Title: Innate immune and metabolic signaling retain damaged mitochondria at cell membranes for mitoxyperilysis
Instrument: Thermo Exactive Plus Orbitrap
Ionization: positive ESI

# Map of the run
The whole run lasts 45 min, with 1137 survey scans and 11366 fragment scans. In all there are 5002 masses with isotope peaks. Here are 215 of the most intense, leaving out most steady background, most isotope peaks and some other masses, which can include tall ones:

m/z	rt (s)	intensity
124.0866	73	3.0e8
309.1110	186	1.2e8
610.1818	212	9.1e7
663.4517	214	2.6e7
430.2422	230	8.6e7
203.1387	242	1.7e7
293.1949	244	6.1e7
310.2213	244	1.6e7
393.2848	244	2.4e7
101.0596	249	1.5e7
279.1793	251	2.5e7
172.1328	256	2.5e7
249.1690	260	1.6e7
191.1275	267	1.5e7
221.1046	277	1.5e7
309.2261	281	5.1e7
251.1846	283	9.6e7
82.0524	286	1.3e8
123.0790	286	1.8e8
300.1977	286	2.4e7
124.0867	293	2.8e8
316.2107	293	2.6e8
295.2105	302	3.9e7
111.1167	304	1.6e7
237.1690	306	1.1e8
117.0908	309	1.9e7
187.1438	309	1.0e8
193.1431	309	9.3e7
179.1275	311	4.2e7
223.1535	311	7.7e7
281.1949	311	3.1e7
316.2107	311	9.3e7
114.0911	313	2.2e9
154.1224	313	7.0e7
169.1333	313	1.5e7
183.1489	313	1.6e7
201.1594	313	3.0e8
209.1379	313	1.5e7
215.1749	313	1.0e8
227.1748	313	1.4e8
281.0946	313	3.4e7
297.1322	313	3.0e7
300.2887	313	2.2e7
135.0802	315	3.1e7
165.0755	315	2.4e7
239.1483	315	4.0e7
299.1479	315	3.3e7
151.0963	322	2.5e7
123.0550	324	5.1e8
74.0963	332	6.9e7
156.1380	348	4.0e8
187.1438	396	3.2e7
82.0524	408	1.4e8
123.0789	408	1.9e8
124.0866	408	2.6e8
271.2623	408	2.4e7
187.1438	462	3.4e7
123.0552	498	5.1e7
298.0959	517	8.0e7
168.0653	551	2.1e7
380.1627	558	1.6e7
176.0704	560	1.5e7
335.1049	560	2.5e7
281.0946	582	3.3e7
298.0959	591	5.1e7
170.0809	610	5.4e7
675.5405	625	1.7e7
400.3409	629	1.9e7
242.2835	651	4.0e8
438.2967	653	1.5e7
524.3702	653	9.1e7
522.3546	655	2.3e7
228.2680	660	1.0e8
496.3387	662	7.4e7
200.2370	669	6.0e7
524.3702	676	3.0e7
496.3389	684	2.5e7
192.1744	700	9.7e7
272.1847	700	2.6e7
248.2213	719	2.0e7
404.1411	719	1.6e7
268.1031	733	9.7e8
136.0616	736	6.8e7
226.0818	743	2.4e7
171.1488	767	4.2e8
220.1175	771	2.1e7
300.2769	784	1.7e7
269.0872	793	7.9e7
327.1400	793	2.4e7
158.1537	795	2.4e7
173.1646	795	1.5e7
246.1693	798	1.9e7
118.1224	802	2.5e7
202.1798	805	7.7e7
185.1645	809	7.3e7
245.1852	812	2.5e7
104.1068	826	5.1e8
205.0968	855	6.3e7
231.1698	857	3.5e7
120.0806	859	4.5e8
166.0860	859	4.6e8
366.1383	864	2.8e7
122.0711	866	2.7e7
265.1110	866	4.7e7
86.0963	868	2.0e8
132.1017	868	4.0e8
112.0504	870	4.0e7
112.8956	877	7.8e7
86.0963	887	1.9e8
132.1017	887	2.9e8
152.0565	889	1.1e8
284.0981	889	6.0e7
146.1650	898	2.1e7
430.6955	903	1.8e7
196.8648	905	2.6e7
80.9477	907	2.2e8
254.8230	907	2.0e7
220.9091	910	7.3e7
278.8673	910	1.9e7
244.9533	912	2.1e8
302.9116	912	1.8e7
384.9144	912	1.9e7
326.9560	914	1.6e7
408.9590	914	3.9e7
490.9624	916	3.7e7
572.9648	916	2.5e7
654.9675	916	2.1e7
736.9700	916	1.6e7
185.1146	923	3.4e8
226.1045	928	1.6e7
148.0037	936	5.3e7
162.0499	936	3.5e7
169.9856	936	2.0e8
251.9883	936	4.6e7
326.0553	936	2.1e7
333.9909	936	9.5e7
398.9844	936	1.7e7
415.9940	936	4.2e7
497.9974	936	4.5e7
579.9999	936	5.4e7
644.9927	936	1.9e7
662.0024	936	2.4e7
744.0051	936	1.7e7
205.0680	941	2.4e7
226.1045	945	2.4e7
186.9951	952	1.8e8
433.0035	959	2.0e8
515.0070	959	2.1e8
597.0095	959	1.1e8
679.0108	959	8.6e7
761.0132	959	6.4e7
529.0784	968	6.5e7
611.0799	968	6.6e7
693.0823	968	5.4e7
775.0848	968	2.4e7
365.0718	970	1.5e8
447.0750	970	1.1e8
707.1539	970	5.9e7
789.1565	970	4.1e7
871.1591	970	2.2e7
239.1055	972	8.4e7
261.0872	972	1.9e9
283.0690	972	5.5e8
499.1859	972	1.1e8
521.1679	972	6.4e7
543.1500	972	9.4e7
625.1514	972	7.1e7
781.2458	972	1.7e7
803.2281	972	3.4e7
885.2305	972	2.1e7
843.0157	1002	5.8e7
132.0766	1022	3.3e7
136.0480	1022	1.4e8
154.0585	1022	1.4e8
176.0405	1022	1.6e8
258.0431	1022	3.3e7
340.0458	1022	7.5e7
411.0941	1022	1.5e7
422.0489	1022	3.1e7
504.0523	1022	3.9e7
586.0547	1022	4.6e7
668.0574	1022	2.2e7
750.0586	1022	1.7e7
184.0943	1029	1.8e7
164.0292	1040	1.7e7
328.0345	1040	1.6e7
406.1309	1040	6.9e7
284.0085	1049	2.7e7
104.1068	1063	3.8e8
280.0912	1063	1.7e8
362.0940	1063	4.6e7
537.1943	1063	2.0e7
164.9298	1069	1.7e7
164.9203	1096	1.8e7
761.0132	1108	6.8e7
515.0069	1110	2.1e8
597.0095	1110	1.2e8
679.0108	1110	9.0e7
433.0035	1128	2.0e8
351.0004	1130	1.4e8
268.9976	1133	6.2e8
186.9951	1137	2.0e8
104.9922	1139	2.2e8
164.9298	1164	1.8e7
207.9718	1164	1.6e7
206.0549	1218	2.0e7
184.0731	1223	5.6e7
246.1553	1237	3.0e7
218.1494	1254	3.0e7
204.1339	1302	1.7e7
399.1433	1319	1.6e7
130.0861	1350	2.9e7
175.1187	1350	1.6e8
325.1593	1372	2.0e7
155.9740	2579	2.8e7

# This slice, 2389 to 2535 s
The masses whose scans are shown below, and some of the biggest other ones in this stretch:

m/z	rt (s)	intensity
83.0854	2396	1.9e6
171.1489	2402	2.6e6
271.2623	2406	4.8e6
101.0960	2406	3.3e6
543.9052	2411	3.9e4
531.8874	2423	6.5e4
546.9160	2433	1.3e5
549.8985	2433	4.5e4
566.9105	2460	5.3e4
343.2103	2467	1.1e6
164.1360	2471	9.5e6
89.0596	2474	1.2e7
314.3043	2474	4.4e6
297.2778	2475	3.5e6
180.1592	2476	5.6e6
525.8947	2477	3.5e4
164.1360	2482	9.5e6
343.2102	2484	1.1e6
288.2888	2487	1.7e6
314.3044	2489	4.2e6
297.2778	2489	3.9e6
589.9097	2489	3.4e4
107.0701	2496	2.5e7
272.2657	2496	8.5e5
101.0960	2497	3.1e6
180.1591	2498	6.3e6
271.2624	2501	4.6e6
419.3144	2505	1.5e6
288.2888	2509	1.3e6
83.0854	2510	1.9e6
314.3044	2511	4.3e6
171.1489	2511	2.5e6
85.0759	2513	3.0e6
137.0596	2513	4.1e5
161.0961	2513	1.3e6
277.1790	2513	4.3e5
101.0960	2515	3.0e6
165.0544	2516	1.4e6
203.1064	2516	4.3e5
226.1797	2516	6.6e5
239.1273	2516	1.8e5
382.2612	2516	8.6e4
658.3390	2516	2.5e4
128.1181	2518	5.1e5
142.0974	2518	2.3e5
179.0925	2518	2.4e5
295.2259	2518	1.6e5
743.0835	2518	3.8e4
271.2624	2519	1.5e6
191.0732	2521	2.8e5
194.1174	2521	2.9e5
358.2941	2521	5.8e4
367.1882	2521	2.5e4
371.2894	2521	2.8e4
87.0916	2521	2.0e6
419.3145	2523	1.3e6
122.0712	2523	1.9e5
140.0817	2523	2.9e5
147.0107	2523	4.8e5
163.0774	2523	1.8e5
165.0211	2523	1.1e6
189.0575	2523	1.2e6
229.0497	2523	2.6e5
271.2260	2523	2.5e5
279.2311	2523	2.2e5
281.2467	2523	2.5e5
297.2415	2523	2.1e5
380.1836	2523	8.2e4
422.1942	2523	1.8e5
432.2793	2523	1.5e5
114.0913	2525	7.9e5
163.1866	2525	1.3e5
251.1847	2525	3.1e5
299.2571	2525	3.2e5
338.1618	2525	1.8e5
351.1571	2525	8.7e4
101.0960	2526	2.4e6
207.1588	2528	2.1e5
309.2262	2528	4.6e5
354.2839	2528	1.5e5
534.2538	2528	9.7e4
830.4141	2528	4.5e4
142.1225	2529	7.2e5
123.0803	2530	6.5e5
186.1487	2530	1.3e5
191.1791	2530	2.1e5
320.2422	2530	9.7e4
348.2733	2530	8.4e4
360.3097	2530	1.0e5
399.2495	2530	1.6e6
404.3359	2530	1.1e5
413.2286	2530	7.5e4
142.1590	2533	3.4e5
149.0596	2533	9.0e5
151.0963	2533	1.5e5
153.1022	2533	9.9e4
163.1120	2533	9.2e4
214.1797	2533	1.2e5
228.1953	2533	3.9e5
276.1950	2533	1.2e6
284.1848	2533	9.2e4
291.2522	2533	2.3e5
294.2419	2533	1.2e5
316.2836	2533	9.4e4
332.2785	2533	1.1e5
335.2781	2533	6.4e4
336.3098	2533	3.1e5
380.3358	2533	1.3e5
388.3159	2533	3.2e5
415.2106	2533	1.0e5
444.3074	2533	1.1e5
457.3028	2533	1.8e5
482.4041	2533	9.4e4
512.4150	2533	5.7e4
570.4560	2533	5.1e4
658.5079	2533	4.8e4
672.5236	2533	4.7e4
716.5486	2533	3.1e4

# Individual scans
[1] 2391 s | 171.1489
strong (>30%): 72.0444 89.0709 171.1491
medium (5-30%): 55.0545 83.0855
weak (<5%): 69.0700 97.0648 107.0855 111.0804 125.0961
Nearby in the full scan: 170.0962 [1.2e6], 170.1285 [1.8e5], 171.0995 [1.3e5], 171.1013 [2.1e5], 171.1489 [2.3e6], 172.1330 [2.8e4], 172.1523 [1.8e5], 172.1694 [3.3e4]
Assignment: C9H19N2O+; most likely C9H18N2O as [M+H]+. No structure assigned.
Structure candidates for C9H18N2O [M+H]+, most likely first:
3-Cyclohexyl-1,1-dimethylurea, CN(C)C(=O)NC1CCCCC1, p=28%
not listed, p=72%
Annotated peaks:
m/z 171.1491 precursor
m/z 89.0709 C3H9N2O+ (C6H10 lost)
m/z 83.0855 C6H11+ (C3H8N2O lost)
m/z 72.0444 C3H6NO+ (C6H13N lost)
m/z 55.0545 C4H7+ (C5H12N2O lost)

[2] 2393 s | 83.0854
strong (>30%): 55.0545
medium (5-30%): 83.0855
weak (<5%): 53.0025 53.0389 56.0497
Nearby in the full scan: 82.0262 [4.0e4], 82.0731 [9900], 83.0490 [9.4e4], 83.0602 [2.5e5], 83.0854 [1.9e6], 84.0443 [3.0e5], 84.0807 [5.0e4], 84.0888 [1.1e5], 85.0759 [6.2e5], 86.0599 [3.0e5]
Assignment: Ion formula C6H11+; adduct and structure open. Possibly formed in the source.
Annotated peaks:
m/z 83.0855 precursor
m/z 55.0545 C4H7+ (C2H4 lost)

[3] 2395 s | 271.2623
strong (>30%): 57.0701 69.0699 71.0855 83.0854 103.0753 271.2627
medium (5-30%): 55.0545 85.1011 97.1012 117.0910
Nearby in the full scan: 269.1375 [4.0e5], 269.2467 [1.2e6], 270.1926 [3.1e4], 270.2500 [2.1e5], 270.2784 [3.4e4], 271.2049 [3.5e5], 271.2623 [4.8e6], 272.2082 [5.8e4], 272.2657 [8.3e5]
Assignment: Ion formula C17H35O2+; adduct and structure open. Class: Fatty Acyls.
Annotated peaks:
m/z 271.2627 precursor
m/z 117.0910 C6H13O2+ (C11H22 lost)
m/z 103.0753 C5H11O2+ (C12H24 lost)
m/z 97.1012 C7H13+ (C10H22O2 lost)
m/z 85.1011 C6H13+ (C11H22O2 lost)
m/z 83.0854 C6H11+ (C11H24O2 lost)
m/z 71.0855 C5H11+
m/z 69.0699 C5H9+
m/z 57.0701 C4H9+
m/z 55.0545 C4H7+

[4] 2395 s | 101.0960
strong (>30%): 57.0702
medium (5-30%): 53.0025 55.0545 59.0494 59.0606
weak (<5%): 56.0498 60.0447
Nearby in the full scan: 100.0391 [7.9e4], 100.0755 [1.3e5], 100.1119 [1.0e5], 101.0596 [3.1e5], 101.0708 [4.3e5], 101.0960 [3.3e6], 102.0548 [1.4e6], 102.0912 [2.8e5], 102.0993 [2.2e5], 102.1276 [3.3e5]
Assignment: C6H13O+; most likely C6H12O as [M+H]+. No structure assigned.
Structure candidates, most likely first:
n-Butyl vinyl ether, C=COCCCC as [M+H]+, p=16%
2-Butoxyethanol, CCCCOCCO as [M+H-H2O]+, p=4%
1-ethenoxy-2-methylpropane, C=COCC(C)C as [M+H]+, p=4%
3-methylpentanal, CCC(C)CC=O as [M+H]+, p=3%
3,3-Dimethylbutyraldehyde, CC(C)(C)CC=O as [M+H]+, p=3%
not listed, p=70%
Annotated peaks:
m/z 59.0494 C3H7O+ (C3H6 lost)
m/z 57.0702 C4H9+ (C2H4O lost)
m/z 55.0545 C4H7+ (C2H6O lost)

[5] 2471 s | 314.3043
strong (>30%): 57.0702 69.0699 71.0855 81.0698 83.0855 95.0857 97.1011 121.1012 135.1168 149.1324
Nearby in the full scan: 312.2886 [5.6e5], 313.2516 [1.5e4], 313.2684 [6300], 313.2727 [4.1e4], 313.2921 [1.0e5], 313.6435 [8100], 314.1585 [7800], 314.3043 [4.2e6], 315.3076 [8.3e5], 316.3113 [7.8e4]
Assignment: C19H40NO2+; most likely C19H36O2 as [M+NH4]+. No structure assigned.
Annotated peaks:
m/z 149.1324 C11H17+
m/z 135.1168 C10H15+
m/z 121.1012 C9H13+
m/z 97.1011 C7H13+
m/z 95.0857 C7H11+
m/z 83.0855 C6H11+
m/z 81.0698 C6H9+
m/z 71.0855 C5H11+
m/z 69.0699 C5H9+
m/z 57.0702 C4H9+

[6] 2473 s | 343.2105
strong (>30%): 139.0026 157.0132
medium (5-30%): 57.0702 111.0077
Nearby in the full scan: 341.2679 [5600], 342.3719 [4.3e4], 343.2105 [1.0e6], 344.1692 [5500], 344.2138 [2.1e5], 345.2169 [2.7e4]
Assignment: Tentatively tributyl (Z)-prop-1-ene-1,2,3-tricarboxylate, CCCCOC(=O)C=C(CC(=O)OCCCC)C(=O)OCCCC or a related isomer (C18H30O6, [M+H]+).
Annotated peaks:
m/z 157.0132 C6H5O5+ (C12H26O lost)
m/z 111.0077 C5H3O3+
m/z 57.0702 C4H9+

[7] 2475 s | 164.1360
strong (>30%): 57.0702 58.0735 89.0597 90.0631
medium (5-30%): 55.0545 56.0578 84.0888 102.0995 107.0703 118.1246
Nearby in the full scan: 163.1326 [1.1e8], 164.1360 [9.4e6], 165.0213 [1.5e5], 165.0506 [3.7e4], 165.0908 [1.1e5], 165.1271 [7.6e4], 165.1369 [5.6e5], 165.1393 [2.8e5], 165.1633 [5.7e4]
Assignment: Unknown.

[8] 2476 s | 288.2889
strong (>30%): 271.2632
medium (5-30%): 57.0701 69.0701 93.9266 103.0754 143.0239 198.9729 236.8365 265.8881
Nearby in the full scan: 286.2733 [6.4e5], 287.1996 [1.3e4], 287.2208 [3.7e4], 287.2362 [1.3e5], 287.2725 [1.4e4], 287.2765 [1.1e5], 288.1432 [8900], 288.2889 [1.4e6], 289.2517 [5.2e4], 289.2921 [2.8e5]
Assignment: C17H38NO2+; most likely C17H34O2 as [M+NH4]+. No structure assigned.
Annotated peaks:
m/z 271.2632 C17H35O2+ (NH3 lost)
m/z 103.0754 C5H11O2+ (C12H27N lost)
m/z 69.0701 C5H9+
m/z 57.0701 C4H9+

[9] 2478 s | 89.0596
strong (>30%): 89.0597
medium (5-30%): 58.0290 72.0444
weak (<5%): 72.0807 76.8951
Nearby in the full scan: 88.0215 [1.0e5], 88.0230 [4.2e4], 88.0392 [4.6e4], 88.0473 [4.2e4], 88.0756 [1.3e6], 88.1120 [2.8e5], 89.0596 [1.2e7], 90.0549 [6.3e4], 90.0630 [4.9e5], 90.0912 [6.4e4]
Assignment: Ion formula probably C4H9O2+. This ion alone may not settle the call.

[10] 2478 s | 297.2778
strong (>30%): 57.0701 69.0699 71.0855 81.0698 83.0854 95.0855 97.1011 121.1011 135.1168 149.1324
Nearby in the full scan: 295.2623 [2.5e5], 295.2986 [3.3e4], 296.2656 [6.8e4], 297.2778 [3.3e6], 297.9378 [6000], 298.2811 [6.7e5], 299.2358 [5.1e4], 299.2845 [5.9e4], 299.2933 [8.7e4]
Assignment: A weak lead: FA 18:1 methyl ester, C19H36O2, [M+H]+.
Annotated peaks:
m/z 149.1324 C11H17+
m/z 135.1168 C10H15+
m/z 121.1011 C9H13+
m/z 97.1011 C7H13+
m/z 95.0855 C7H11+
m/z 83.0854 C6H11+
m/z 81.0698 C6H9+
m/z 71.0855 C5H11+
m/z 69.0699 C5H9+
m/z 57.0701 C4H9+

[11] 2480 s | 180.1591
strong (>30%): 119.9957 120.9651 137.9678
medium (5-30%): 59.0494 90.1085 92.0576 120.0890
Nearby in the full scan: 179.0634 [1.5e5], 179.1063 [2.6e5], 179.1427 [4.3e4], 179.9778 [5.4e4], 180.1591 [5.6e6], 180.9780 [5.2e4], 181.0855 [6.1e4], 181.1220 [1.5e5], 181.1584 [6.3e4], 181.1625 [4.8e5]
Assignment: Likely inorganic or metal-containing ion. A better scan would help confirm this.

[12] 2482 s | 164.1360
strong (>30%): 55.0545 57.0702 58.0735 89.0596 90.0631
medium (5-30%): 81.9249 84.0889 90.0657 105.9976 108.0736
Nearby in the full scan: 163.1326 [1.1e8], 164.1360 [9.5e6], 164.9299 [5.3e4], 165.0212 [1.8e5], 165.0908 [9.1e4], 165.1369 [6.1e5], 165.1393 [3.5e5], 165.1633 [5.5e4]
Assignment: No annotation.

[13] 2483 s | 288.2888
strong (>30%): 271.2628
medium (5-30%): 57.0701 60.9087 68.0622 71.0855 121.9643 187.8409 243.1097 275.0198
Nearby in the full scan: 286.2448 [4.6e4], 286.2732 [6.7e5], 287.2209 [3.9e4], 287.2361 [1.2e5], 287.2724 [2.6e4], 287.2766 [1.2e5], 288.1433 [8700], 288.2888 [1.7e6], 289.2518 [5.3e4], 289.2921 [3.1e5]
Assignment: Tentatively FA 17:0, CCCCCCCCCCCCCCCCC(=O)O or a related isomer (C17H34O2, [M+NH4]+).
Structure candidates for C17H34O2 [M+NH4]+, most likely first:
FA 17:0, CCCCCCCCCCCCCCCCC(=O)O, p=46%
2,13-dimethylpentadecanoic acid, CCC(C)CCCCCCCCCCC(C)C(=O)O, p=9%
not listed, p=45%
Annotated peaks:
m/z 271.2628 C17H35O2+ (NH3 lost)
m/z 71.0855 C5H11+
m/z 57.0701 C4H9+

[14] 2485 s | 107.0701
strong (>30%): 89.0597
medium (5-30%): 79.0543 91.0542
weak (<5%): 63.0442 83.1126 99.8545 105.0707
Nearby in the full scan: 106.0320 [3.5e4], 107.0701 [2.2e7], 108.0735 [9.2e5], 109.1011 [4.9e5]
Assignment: Likely Diethylene glycol, OCCOCCO (C4H10O3, [M+H]+).
Structure candidates for C4H10O3 [M+H]+, most likely first:
Diethylene glycol, OCCOCCO, p=71%
not listed, p=29%
Annotated peaks:
m/z 89.0597 C4H9O2+ (H2O lost)
m/z 63.0442 C2H7O2+ (C2H4O lost)

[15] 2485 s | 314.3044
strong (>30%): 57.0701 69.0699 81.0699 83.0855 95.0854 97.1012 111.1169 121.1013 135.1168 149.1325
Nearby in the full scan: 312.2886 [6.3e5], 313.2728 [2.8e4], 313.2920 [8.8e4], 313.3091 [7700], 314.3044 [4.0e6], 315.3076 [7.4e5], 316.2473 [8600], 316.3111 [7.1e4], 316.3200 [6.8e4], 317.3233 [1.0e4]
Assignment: C19H40NO2+; most likely C19H36O2 as [M+NH4]+. No structure assigned.
Annotated peaks:
m/z 149.1325 C11H17+
m/z 135.1168 C10H15+
m/z 121.1013 C9H13+
m/z 111.1169 C8H15+
m/z 97.1012 C7H13+
m/z 95.0854 C7H11+
m/z 83.0855 C6H11+
m/z 81.0699 C6H9+
m/z 69.0699 C5H9+
m/z 57.0701 C4H9+

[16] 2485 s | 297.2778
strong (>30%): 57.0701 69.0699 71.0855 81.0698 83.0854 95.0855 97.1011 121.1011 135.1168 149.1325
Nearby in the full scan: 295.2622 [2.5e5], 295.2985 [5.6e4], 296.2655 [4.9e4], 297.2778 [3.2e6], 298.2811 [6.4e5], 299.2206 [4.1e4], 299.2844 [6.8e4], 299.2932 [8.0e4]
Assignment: A weak lead: FA 18:1 methyl ester, C19H36O2, [M+H]+.
Annotated peaks:
m/z 149.1325 C11H17+
m/z 135.1168 C10H15+
m/z 121.1011 C9H13+
m/z 97.1011 C7H13+
m/z 95.0855 C7H11+
m/z 83.0854 C6H11+
m/z 81.0698 C6H9+
m/z 71.0855 C5H11+
m/z 69.0699 C5H9+
m/z 57.0701 C4H9+

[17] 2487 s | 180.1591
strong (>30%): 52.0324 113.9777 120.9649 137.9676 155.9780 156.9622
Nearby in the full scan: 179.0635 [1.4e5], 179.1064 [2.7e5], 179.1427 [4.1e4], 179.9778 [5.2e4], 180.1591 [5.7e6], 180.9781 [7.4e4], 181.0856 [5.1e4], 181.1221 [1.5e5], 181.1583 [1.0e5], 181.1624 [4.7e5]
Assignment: Likely inorganic or metal-containing ion.

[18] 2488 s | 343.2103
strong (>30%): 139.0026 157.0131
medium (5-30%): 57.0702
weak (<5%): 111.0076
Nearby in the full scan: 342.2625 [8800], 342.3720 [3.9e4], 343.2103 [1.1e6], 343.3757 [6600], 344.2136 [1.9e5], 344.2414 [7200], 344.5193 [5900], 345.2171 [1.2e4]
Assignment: Tentatively tributyl (Z)-prop-1-ene-1,2,3-tricarboxylate, CCCCOC(=O)C=C(CC(=O)OCCCC)C(=O)OCCCC or a related isomer (C18H30O6, [M+H]+). Class: Carboxylic acids and derivatives.
Annotated peaks:
m/z 157.0131 C6H5O5+ (C12H26O lost)
m/z 111.0076 C5H3O3+
m/z 57.0702 C4H9+

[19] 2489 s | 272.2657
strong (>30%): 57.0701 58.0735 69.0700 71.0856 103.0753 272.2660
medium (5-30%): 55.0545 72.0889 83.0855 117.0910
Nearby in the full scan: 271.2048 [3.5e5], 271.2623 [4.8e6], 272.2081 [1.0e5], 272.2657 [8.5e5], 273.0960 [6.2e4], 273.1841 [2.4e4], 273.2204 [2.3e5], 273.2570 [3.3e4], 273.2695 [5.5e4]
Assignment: C17H35O2+; most likely C17H34O2 as [M+H]+. No structure assigned. Class: Fatty Acyls. What was isolated is the M+1 isotope of that ion.

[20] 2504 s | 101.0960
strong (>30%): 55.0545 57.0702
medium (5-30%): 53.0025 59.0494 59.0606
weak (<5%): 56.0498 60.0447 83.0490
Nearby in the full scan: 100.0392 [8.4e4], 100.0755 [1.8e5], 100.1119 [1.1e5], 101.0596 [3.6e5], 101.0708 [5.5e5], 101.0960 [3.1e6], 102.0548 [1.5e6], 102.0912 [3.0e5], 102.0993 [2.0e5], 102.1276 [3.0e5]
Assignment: C6H13O+; most likely C6H12O as [M+H]+. No structure assigned. Class: Organooxygen compounds.
Structure candidates, most likely first:
n-Butyl vinyl ether, C=COCCCC as [M+H]+, p=16%
2-Butoxyethanol, CCCCOCCO as [M+H-H2O]+, p=4%
1-ethenoxy-2-methylpropane, C=COCC(C)C as [M+H]+, p=4%
3-methylpentanal, CCC(C)CC=O as [M+H]+, p=3%
3,3-Dimethylbutyraldehyde, CC(C)(C)CC=O as [M+H]+, p=3%
not listed, p=70%
Annotated peaks:
m/z 59.0494 C3H7O+ (C3H6 lost)
m/z 57.0702 C4H9+ (C2H4O lost)
m/z 55.0545 C4H7+ (C2H6O lost)

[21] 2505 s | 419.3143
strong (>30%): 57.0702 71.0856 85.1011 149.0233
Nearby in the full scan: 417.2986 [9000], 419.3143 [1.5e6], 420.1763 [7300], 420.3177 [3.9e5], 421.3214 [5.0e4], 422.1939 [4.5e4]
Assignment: Precursor ion composition C26H43O4+; no structure assigned.
Annotated peaks:
m/z 149.0233 C8H5O3+
m/z 85.1011 C6H13+
m/z 71.0856 C5H11+
m/z 57.0702 C4H9+

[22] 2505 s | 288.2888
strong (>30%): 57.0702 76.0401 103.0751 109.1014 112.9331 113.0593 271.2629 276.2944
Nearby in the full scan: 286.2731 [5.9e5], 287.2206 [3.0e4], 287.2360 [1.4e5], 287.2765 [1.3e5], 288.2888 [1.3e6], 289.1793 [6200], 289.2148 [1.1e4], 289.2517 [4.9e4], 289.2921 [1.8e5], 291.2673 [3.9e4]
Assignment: Ion formula C17H38NO2+; adduct and structure open.
Annotated peaks:
m/z 271.2629 C17H35O2+ (NH3 lost)
m/z 109.1014 C8H13+
m/z 103.0751 C5H11O2+ (C12H27N lost)
m/z 57.0702 C4H9+

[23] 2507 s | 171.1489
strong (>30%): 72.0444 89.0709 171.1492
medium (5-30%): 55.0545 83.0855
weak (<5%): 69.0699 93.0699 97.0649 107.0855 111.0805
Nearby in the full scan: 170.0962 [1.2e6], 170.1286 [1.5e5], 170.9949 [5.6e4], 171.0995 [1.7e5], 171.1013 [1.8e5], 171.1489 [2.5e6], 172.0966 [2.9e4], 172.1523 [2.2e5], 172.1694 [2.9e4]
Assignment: C9H19N2O+; most likely C9H18N2O as [M+H]+. No structure assigned.
Structure candidates for C9H18N2O [M+H]+, most likely first:
3-Cyclohexyl-1,1-dimethylurea, CN(C)C(=O)NC1CCCCC1, p=28%
not listed, p=72%
Annotated peaks:
m/z 171.1492 precursor
m/z 89.0709 C3H9N2O+ (C6H10 lost)
m/z 83.0855 C6H11+ (C3H8N2O lost)
m/z 72.0444 C3H6NO+ (C6H13N lost)
m/z 55.0545 C4H7+ (C5H12N2O lost)

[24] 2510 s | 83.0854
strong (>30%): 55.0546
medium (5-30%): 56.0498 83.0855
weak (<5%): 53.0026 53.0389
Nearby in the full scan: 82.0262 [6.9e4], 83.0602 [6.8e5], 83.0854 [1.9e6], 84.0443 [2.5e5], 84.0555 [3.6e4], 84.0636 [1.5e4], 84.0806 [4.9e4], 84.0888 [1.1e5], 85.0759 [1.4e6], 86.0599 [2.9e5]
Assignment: Ion formula C6H11+; adduct and structure open. Possibly formed in the source.
Annotated peaks:
m/z 83.0855 precursor
m/z 55.0546 C4H7+ (C2H4 lost)

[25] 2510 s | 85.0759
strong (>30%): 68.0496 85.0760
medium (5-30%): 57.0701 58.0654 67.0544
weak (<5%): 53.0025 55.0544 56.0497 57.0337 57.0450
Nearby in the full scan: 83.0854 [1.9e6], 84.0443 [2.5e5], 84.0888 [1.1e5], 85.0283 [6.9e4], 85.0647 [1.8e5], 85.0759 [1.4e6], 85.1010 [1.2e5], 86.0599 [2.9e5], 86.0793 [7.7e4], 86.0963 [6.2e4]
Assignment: C4H9N2+; most likely C4H8N2 as [M+H]+. No structure assigned.
Structure candidates for C4H8N2 [M+H]+, most likely first:
4-aminobutanenitrile, N#CCCCN, p=11%
not listed, p=89%
Annotated peaks:
m/z 85.0760 precursor
m/z 68.0496 C4H6N+ (NH3 lost)
m/z 58.0654 C3H8N+ (HCN lost)
m/z 57.0450 C2H5N2+ (C2H4 lost)
m/z 56.0497 C3H6N+ (CH3N lost)

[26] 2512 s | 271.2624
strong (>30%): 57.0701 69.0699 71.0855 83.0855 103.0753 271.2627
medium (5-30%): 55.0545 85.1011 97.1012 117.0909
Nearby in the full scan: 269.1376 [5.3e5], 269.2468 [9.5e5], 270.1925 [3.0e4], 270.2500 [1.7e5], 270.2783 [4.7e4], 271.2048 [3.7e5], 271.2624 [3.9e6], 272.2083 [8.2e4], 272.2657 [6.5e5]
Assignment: Ion formula C17H35O2+; adduct and structure open. Class: Fatty Acyls.
Annotated peaks:
m/z 271.2627 precursor
m/z 117.0909 C6H13O2+ (C11H22 lost)
m/z 103.0753 C5H11O2+ (C12H24 lost)
m/z 97.1012 C7H13+ (C10H22O2 lost)
m/z 85.1011 C6H13+ (C11H22O2 lost)
m/z 83.0855 C6H11+ (C11H24O2 lost)
m/z 71.0855 C5H11+
m/z 69.0699 C5H9+
m/z 57.0701 C4H9+
m/z 55.0545 C4H7+

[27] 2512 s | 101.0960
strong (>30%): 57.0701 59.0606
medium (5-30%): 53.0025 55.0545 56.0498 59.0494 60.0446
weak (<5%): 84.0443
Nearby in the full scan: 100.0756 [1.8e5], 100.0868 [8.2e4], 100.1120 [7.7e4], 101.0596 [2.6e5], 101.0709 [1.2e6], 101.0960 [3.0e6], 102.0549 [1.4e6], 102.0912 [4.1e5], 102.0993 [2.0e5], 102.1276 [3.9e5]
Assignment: C6H13O+; most likely C6H12O as [M+H]+. No structure assigned. Class: Organooxygen compounds.
Structure candidates, most likely first:
n-Butyl vinyl ether, C=COCCCC as [M+H]+, p=16%
2-Butoxyethanol, CCCCOCCO as [M+H-H2O]+, p=4%
1-ethenoxy-2-methylpropane, C=COCC(C)C as [M+H]+, p=4%
3-methylpentanal, CCC(C)CC=O as [M+H]+, p=3%
3,3-Dimethylbutyraldehyde, CC(C)(C)CC=O as [M+H]+, p=3%
not listed, p=70%
Annotated peaks:
m/z 59.0494 C3H7O+ (C3H6 lost)
m/z 57.0701 C4H9+ (C2H4O lost)
m/z 55.0545 C4H7+ (C2H6O lost)

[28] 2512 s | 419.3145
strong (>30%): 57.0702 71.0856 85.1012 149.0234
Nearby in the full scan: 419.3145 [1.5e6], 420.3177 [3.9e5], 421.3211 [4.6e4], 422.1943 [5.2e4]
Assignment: Level 4: C26H43O4+.
Annotated peaks:
m/z 149.0234 C8H5O3+
m/z 85.1012 C6H13+
m/z 71.0856 C5H11+
m/z 57.0702 C4H9+

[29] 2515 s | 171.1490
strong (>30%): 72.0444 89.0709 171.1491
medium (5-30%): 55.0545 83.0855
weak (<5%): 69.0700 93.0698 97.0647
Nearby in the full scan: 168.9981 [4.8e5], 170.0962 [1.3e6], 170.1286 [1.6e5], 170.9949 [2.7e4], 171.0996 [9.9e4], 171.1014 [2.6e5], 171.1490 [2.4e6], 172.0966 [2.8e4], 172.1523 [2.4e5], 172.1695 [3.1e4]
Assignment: C9H19N2O+; most likely C9H18N2O as [M+H]+. No structure assigned.
Structure candidates for C9H18N2O [M+H]+, most likely first:
3-Cyclohexyl-1,1-dimethylurea, CN(C)C(=O)NC1CCCCC1, p=28%
not listed, p=72%
Annotated peaks:
m/z 171.1491 precursor
m/z 89.0709 C3H9N2O+ (C6H10 lost)
m/z 83.0855 C6H11+ (C3H8N2O lost)
m/z 72.0444 C3H6NO+ (C6H13N lost)
m/z 69.0700 C5H9+ (C4H10N2O lost)
m/z 55.0545 C4H7+ (C5H12N2O lost)

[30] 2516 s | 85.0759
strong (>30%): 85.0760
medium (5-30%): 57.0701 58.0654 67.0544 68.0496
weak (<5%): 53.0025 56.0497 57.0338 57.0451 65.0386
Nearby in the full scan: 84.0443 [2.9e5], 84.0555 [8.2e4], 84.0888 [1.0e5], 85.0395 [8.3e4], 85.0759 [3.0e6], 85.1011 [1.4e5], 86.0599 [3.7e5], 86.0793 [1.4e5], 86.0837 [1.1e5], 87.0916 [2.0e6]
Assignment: Ion formula C4H9N2+; adduct and structure open.
Annotated peaks:
m/z 85.0760 precursor
m/z 68.0496 C4H6N+ (NH3 lost)
m/z 58.0654 C3H8N+ (HCN lost)
m/z 57.0451 C2H5N2+ (C2H4 lost)
m/z 56.0497 C3H6N+ (CH3N lost)

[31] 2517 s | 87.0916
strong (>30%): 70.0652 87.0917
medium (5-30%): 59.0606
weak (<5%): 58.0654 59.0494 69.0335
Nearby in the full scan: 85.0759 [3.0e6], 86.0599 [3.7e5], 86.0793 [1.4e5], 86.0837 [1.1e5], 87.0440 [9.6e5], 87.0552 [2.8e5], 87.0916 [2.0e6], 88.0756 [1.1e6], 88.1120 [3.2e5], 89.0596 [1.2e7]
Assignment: C4H11N2+; most likely C4H10N2 as [M+H]+. No structure assigned.
Annotated peaks:
m/z 87.0917 precursor
m/z 70.0652 C4H8N+ (NH3 lost)
m/z 59.0606 C2H7N2+ (C2H4 lost)

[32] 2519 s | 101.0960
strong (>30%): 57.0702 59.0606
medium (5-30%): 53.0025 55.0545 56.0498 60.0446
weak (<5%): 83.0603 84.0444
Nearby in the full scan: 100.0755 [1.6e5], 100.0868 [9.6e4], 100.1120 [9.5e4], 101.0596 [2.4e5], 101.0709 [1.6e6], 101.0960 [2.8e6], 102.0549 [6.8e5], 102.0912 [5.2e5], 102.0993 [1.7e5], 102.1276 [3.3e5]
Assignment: C6H13O+; most likely C6H12O as [M+H]+. No structure assigned. Class: Organooxygen compounds.
Structure candidates, most likely first:
n-Butyl vinyl ether, C=COCCCC as [M+H]+, p=16%
2-Butoxyethanol, CCCCOCCO as [M+H-H2O]+, p=4%
1-ethenoxy-2-methylpropane, C=COCC(C)C as [M+H]+, p=4%
3-methylpentanal, CCC(C)CC=O as [M+H]+, p=3%
3,3-Dimethylbutyraldehyde, CC(C)(C)CC=O as [M+H]+, p=3%
not listed, p=70%
Annotated peaks:
m/z 57.0702 C4H9+ (C2H4O lost)
m/z 55.0545 C4H7+ (C2H6O lost)

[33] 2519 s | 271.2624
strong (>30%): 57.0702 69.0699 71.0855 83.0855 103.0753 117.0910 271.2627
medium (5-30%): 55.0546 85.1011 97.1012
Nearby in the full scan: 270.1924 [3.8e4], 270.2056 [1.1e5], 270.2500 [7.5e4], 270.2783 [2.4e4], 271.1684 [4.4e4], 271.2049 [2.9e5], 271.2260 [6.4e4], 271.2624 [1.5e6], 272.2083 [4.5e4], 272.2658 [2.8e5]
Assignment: C17H35O2+; most likely C17H34O2 as [M+H]+. No structure assigned.
Structure candidates for C17H34O2 [M+H]+, most likely first:
Methyl hexadecanoate, CCCCCCCCCCCCCCCC(=O)OC, p=26%
not listed, p=74%
Annotated peaks:
m/z 271.2627 precursor
m/z 117.0910 C6H13O2+ (C11H22 lost)
m/z 103.0753 C5H11O2+ (C12H24 lost)
m/z 97.1012 C7H13+ (C10H22O2 lost)
m/z 85.1011 C6H13+ (C11H22O2 lost)
m/z 83.0855 C6H11+ (C11H24O2 lost)
m/z 71.0855 C5H11+
m/z 69.0699 C5H9+
m/z 57.0702 C4H9+
m/z 55.0546 C4H7+

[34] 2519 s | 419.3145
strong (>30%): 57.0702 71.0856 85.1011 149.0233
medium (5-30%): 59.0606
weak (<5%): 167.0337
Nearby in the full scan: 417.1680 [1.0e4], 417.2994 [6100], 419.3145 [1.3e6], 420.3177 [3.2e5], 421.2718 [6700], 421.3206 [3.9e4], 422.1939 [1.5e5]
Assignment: Level 4: C26H43O4+.
Annotated peaks:
m/z 149.0233 C8H5O3+
m/z 85.1011 C6H13+
m/z 71.0856 C5H11+
m/z 57.0702 C4H9+

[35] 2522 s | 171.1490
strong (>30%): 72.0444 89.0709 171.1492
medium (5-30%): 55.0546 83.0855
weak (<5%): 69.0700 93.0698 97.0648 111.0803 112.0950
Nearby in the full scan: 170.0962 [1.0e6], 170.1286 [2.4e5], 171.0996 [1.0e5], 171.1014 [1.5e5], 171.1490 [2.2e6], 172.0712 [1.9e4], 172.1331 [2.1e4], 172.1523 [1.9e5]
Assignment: C9H19N2O+; most likely C9H18N2O as [M+H]+. No structure assigned.
Structure candidates for C9H18N2O [M+H]+, most likely first:
3-Cyclohexyl-1,1-dimethylurea, CN(C)C(=O)NC1CCCCC1, p=28%
not listed, p=72%
Annotated peaks:
m/z 171.1492 precursor
m/z 89.0709 C3H9N2O+ (C6H10 lost)
m/z 83.0855 C6H11+ (C3H8N2O lost)
m/z 72.0444 C3H6NO+ (C6H13N lost)
m/z 55.0546 C4H7+ (C5H12N2O lost)

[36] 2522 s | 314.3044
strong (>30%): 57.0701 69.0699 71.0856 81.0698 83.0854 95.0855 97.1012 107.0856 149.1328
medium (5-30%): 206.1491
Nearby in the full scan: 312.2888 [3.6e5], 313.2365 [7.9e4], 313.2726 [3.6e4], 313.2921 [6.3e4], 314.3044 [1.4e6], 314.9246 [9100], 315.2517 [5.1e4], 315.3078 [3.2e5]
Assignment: Ion formula probably C19H40NO2+.
Structure candidates for C19H36O2 [M+NH4]+, most likely first:
Lactobacillic acid, CCCCCCC1CC1CCCCCCCCCC(=O)O, p=8%
9,10-Methyleneoctadecanoic acid, CCCCCCCCC1CC1CCCCCCCC(=O)O, p=5%
9-(2-heptylcyclopropyl)nonanoic acid, CCCCCCCC1CC1CCCCCCCCC(=O)O, p=4%
not listed, p=83%
Annotated peaks:
m/z 149.1328 C11H17+
m/z 107.0856 C8H11+
m/z 97.1012 C7H13+
m/z 95.0855 C7H11+
m/z 83.0854 C6H11+
m/z 81.0698 C6H9+
m/z 71.0856 C5H11+
m/z 69.0699 C5H9+
m/z 57.0701 C4H9+

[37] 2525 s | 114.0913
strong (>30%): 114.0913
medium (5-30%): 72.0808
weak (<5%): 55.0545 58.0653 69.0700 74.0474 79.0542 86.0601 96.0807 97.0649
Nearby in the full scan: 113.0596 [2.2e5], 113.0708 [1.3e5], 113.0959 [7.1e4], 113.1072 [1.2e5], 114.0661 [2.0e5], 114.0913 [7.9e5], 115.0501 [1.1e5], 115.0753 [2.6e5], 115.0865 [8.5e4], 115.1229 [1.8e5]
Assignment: Ion formula C6H12NO+; adduct and structure open.
Annotated peaks:
m/z 114.0913 precursor
m/z 97.0649 C6H9O+ (NH3 lost)
m/z 96.0807 C6H10N+ (H2O lost)
m/z 86.0601 C4H8NO+ (C2H4 lost)
m/z 79.0542 C6H7+ (H2O + NH3 lost)
m/z 72.0808 C4H10N+ (C2H2O lost)
m/z 69.0700 C5H9+ (CH3NO lost)
m/z 58.0653 C3H8N+ (C3H4O lost)
m/z 55.0545 C4H7+ (C2H5NO lost)

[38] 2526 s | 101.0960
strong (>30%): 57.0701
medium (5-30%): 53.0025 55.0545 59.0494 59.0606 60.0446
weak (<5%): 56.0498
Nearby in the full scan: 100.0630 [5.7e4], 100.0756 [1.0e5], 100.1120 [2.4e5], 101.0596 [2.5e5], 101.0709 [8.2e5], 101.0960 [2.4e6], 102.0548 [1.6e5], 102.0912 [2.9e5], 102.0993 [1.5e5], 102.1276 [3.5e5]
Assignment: C6H13O+; most likely C6H12O as [M+H]+. No structure assigned. Class: Organooxygen compounds.
Structure candidates, most likely first:
n-Butyl vinyl ether, C=COCCCC as [M+H]+, p=16%
2-Butoxyethanol, CCCCOCCO as [M+H-H2O]+, p=4%
1-ethenoxy-2-methylpropane, C=COCC(C)C as [M+H]+, p=4%
3-methylpentanal, CCC(C)CC=O as [M+H]+, p=3%
3,3-Dimethylbutyraldehyde, CC(C)(C)CC=O as [M+H]+, p=3%
not listed, p=70%
Annotated peaks:
m/z 59.0494 C3H7O+ (C3H6 lost)
m/z 57.0701 C4H9+ (C2H4O lost)
m/z 55.0545 C4H7+ (C2H6O lost)

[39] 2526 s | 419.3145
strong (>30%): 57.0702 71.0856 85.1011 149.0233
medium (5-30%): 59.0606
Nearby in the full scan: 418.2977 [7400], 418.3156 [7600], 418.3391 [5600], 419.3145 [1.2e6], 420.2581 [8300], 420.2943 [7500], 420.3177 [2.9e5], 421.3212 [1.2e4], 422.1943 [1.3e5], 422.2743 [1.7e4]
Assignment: Level 4: C26H43O4+.
Annotated peaks:
m/z 149.0233 C8H5O3+
m/z 85.1011 C6H13+
m/z 71.0856 C5H11+
m/z 57.0702 C4H9+

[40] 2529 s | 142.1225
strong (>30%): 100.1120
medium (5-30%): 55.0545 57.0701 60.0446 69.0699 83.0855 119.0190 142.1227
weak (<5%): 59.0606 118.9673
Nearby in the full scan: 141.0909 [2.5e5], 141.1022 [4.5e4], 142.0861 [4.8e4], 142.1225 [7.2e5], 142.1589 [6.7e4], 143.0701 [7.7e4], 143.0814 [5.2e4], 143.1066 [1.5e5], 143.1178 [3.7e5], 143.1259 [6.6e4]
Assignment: Ion formula C8H16NO+; adduct and structure open.
Annotated peaks:
m/z 142.1227 precursor
m/z 100.1120 C6H14N+ (C2H2O lost)
m/z 83.0855 C6H11+ (C2H5NO lost)
m/z 69.0699 C5H9+ (C3H7NO lost)
m/z 60.0446 C2H6NO+ (C6H10 lost)
m/z 57.0701 C4H9+ (C4H7NO lost)
m/z 55.0545 C4H7+ (C4H9NO lost)

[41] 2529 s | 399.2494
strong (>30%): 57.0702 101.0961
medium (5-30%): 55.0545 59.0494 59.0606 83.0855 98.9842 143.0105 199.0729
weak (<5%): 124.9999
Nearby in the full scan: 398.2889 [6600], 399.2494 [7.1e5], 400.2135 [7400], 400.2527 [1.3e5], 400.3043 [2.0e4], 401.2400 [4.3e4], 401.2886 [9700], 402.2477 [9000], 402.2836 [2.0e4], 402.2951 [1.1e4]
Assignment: C18H39O7P, seen as [M+H]+. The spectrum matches Tri(butoxyethyl)phosphate, CCCCOCCOP(=O)(OCCOCCCC)OCCOCCCC (MSI level 2).
Annotated peaks:
m/z 199.0729 C6H16O5P+
m/z 143.0105 C2H8O5P+
m/z 124.9999 C2H6O4P+
m/z 101.0961 C6H13O+ (*CCOCCCC)
m/z 98.9842 H4O4P+
m/z 83.0855 C6H11+
m/z 59.0494 C3H7O+
m/z 57.0702 C4H9+ (*CCCC)
m/z 55.0545 C4H7+

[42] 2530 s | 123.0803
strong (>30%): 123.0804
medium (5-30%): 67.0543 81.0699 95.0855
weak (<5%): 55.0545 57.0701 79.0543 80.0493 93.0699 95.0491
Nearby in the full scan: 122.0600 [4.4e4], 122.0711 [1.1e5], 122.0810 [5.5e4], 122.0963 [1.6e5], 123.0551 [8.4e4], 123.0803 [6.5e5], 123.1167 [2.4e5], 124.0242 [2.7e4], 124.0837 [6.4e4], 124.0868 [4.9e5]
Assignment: C8H11O+; most likely C8H10O as [M+H]+. No structure assigned.
Structure candidates for C8H10O [M+H]+, most likely first:
3,4-Xylenol, Cc1ccc(O)cc1C, p=6%
2-Methylbenzyl alcohol, Cc1ccccc1CO, p=4%
2,4-dimethylphenol, Cc1ccc(O)c(C)c1, p=4%
4-Ethylphenol, CCc1ccc(O)cc1, p=4%
2,6-Xylenol, Cc1cccc(C)c1O, p=4%
not listed, p=78%
Annotated peaks:
m/z 123.0804 precursor
m/z 95.0855 C7H11+ (CO lost)
m/z 95.0491 C6H7O+ (C2H4 lost)
m/z 93.0699 C7H9+ (CH2O lost)
m/z 81.0699 C6H9+ (C2H2O lost)
m/z 79.0543 C6H7+ (C2H4O lost)
m/z 67.0543 C5H7+ (C3H4O lost)
m/z 57.0701 C4H9+ (C4H2O lost)
m/z 55.0545 C4H7+ (C4H4O lost)

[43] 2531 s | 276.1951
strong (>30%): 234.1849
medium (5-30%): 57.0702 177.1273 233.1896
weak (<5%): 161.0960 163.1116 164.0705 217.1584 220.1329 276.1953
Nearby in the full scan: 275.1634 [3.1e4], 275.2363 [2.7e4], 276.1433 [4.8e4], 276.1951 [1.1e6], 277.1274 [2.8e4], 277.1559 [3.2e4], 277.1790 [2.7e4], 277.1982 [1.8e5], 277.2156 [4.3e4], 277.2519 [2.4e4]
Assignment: Ion formula C17H26NO2+; adduct and structure open.
Annotated peaks:
m/z 276.1953 precursor
m/z 234.1849 C15H24NO+ (C2H2O lost)
m/z 233.1896 C16H25O+ (HNCO lost)
m/z 220.1329 C13H18NO2+ (C4H8 lost)
m/z 177.1273 C12H17O+ (C5H9NO lost)
m/z 57.0702 C4H9+

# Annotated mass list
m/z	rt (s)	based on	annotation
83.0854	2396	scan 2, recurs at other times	C6H11+ (perhaps background, or a peak's tail)
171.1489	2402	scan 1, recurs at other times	probably C9H18N2O [M+H]+ (perhaps background, or a peak's tail)
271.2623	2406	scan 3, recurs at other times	C17H35O2+ (perhaps background, or a peak's tail)
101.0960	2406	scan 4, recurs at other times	probably C6H12O [M+H]+ (perhaps background, or a peak's tail)
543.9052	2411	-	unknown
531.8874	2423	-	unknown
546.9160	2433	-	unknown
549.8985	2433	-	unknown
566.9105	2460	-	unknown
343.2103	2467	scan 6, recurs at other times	tentatively tributyl (Z)-prop-1-ene-1,2,3-tricarboxylate or an isomer, C18H30O6 [M+H]+, usually a lab contaminant (perhaps background, or a peak's tail)
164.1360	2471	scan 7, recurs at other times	unknown (perhaps background, or a peak's tail)
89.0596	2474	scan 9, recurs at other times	tentatively C4H9O2+ (perhaps background, or a peak's tail)
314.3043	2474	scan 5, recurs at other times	probably C19H36O2 [M+NH4]+ (perhaps background, or a peak's tail)
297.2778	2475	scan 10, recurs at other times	tentatively FA 18:1 methyl ester, C19H36O2 [M+H]+ (perhaps background, or a peak's tail)
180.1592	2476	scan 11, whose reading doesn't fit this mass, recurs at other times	unknown (perhaps background, or a peak's tail)
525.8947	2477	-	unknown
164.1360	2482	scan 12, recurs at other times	unknown (perhaps background, or a peak's tail)
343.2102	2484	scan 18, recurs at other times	tentatively tributyl (Z)-prop-1-ene-1,2,3-tricarboxylate or an isomer, C18H30O6 [M+H]+, usually a lab contaminant (perhaps background, or a peak's tail)
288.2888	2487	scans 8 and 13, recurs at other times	tentatively FA 17:0 or an isomer, C17H34O2 [M+NH4]+ (perhaps background, or a peak's tail)
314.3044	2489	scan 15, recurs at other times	probably C19H36O2 [M+NH4]+ (perhaps background, or a peak's tail)
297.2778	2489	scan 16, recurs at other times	tentatively FA 18:1 methyl ester, C19H36O2 [M+H]+ (perhaps background, or a peak's tail)
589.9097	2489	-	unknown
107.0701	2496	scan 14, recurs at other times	likely Diethylene glycol, C4H10O3 [M+H]+, usually a lab contaminant (perhaps background, or a peak's tail)
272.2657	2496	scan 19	perhaps an isotope peak of C17H35O2+
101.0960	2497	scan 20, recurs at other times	probably C6H12O [M+H]+ (perhaps background, or a peak's tail)
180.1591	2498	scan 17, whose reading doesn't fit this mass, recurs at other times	unknown (perhaps background, or a peak's tail)
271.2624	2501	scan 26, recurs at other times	C17H35O2+ (perhaps background, or a peak's tail)
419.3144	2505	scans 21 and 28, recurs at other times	C26H43O4+ (perhaps background, or a peak's tail)
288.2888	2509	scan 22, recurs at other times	C17H38NO2+ (perhaps background, or a peak's tail)
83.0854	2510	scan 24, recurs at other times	C6H11+ (perhaps background, or a peak's tail)
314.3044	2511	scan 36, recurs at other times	tentatively C19H40NO2+ (perhaps background, or a peak's tail)
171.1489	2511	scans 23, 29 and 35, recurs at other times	probably C9H18N2O [M+H]+ (perhaps background, or a peak's tail)
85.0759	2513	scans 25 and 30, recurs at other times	probably C4H8N2 [M+H]+ (perhaps background, or a peak's tail)
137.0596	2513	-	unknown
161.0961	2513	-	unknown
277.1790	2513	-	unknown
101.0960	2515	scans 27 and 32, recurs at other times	probably C6H12O [M+H]+ (perhaps background, or a peak's tail)
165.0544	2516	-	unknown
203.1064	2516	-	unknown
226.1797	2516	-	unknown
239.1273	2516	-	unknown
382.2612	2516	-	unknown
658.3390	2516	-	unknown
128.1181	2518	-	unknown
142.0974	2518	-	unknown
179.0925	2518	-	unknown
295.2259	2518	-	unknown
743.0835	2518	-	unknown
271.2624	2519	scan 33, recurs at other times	probably C17H34O2 [M+H]+ (perhaps background, or a peak's tail)
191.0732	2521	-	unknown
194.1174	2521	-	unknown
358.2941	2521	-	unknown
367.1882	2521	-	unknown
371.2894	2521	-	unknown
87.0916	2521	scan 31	probably C4H10N2 [M+H]+
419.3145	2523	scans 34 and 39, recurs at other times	C26H43O4+ (perhaps background, or a peak's tail)
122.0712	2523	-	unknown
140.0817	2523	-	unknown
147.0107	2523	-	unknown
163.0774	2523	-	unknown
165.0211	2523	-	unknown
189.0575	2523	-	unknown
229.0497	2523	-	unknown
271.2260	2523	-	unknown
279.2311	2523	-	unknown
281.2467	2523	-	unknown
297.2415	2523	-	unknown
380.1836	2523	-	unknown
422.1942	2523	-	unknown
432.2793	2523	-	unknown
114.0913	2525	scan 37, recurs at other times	C6H12NO+ (perhaps background, or a peak's tail)
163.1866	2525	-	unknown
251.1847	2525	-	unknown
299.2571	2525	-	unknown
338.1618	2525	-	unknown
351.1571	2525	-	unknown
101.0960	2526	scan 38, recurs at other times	probably C6H12O [M+H]+ (perhaps background, or a peak's tail)
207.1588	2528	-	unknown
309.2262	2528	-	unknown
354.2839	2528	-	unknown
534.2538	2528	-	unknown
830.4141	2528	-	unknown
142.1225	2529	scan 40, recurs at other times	C8H16NO+ (perhaps background, or a peak's tail)
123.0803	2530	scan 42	probably C8H10O [M+H]+
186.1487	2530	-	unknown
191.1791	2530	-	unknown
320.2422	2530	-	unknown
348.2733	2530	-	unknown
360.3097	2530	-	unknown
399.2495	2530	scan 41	putatively Tri(butoxyethyl)phosphate, C18H39O7P [M+H]+, usually a lab contaminant
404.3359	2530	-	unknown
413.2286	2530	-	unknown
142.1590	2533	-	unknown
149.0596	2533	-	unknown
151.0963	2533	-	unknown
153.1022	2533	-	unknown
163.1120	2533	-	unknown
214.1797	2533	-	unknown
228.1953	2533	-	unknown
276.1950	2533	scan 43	C17H26NO2+
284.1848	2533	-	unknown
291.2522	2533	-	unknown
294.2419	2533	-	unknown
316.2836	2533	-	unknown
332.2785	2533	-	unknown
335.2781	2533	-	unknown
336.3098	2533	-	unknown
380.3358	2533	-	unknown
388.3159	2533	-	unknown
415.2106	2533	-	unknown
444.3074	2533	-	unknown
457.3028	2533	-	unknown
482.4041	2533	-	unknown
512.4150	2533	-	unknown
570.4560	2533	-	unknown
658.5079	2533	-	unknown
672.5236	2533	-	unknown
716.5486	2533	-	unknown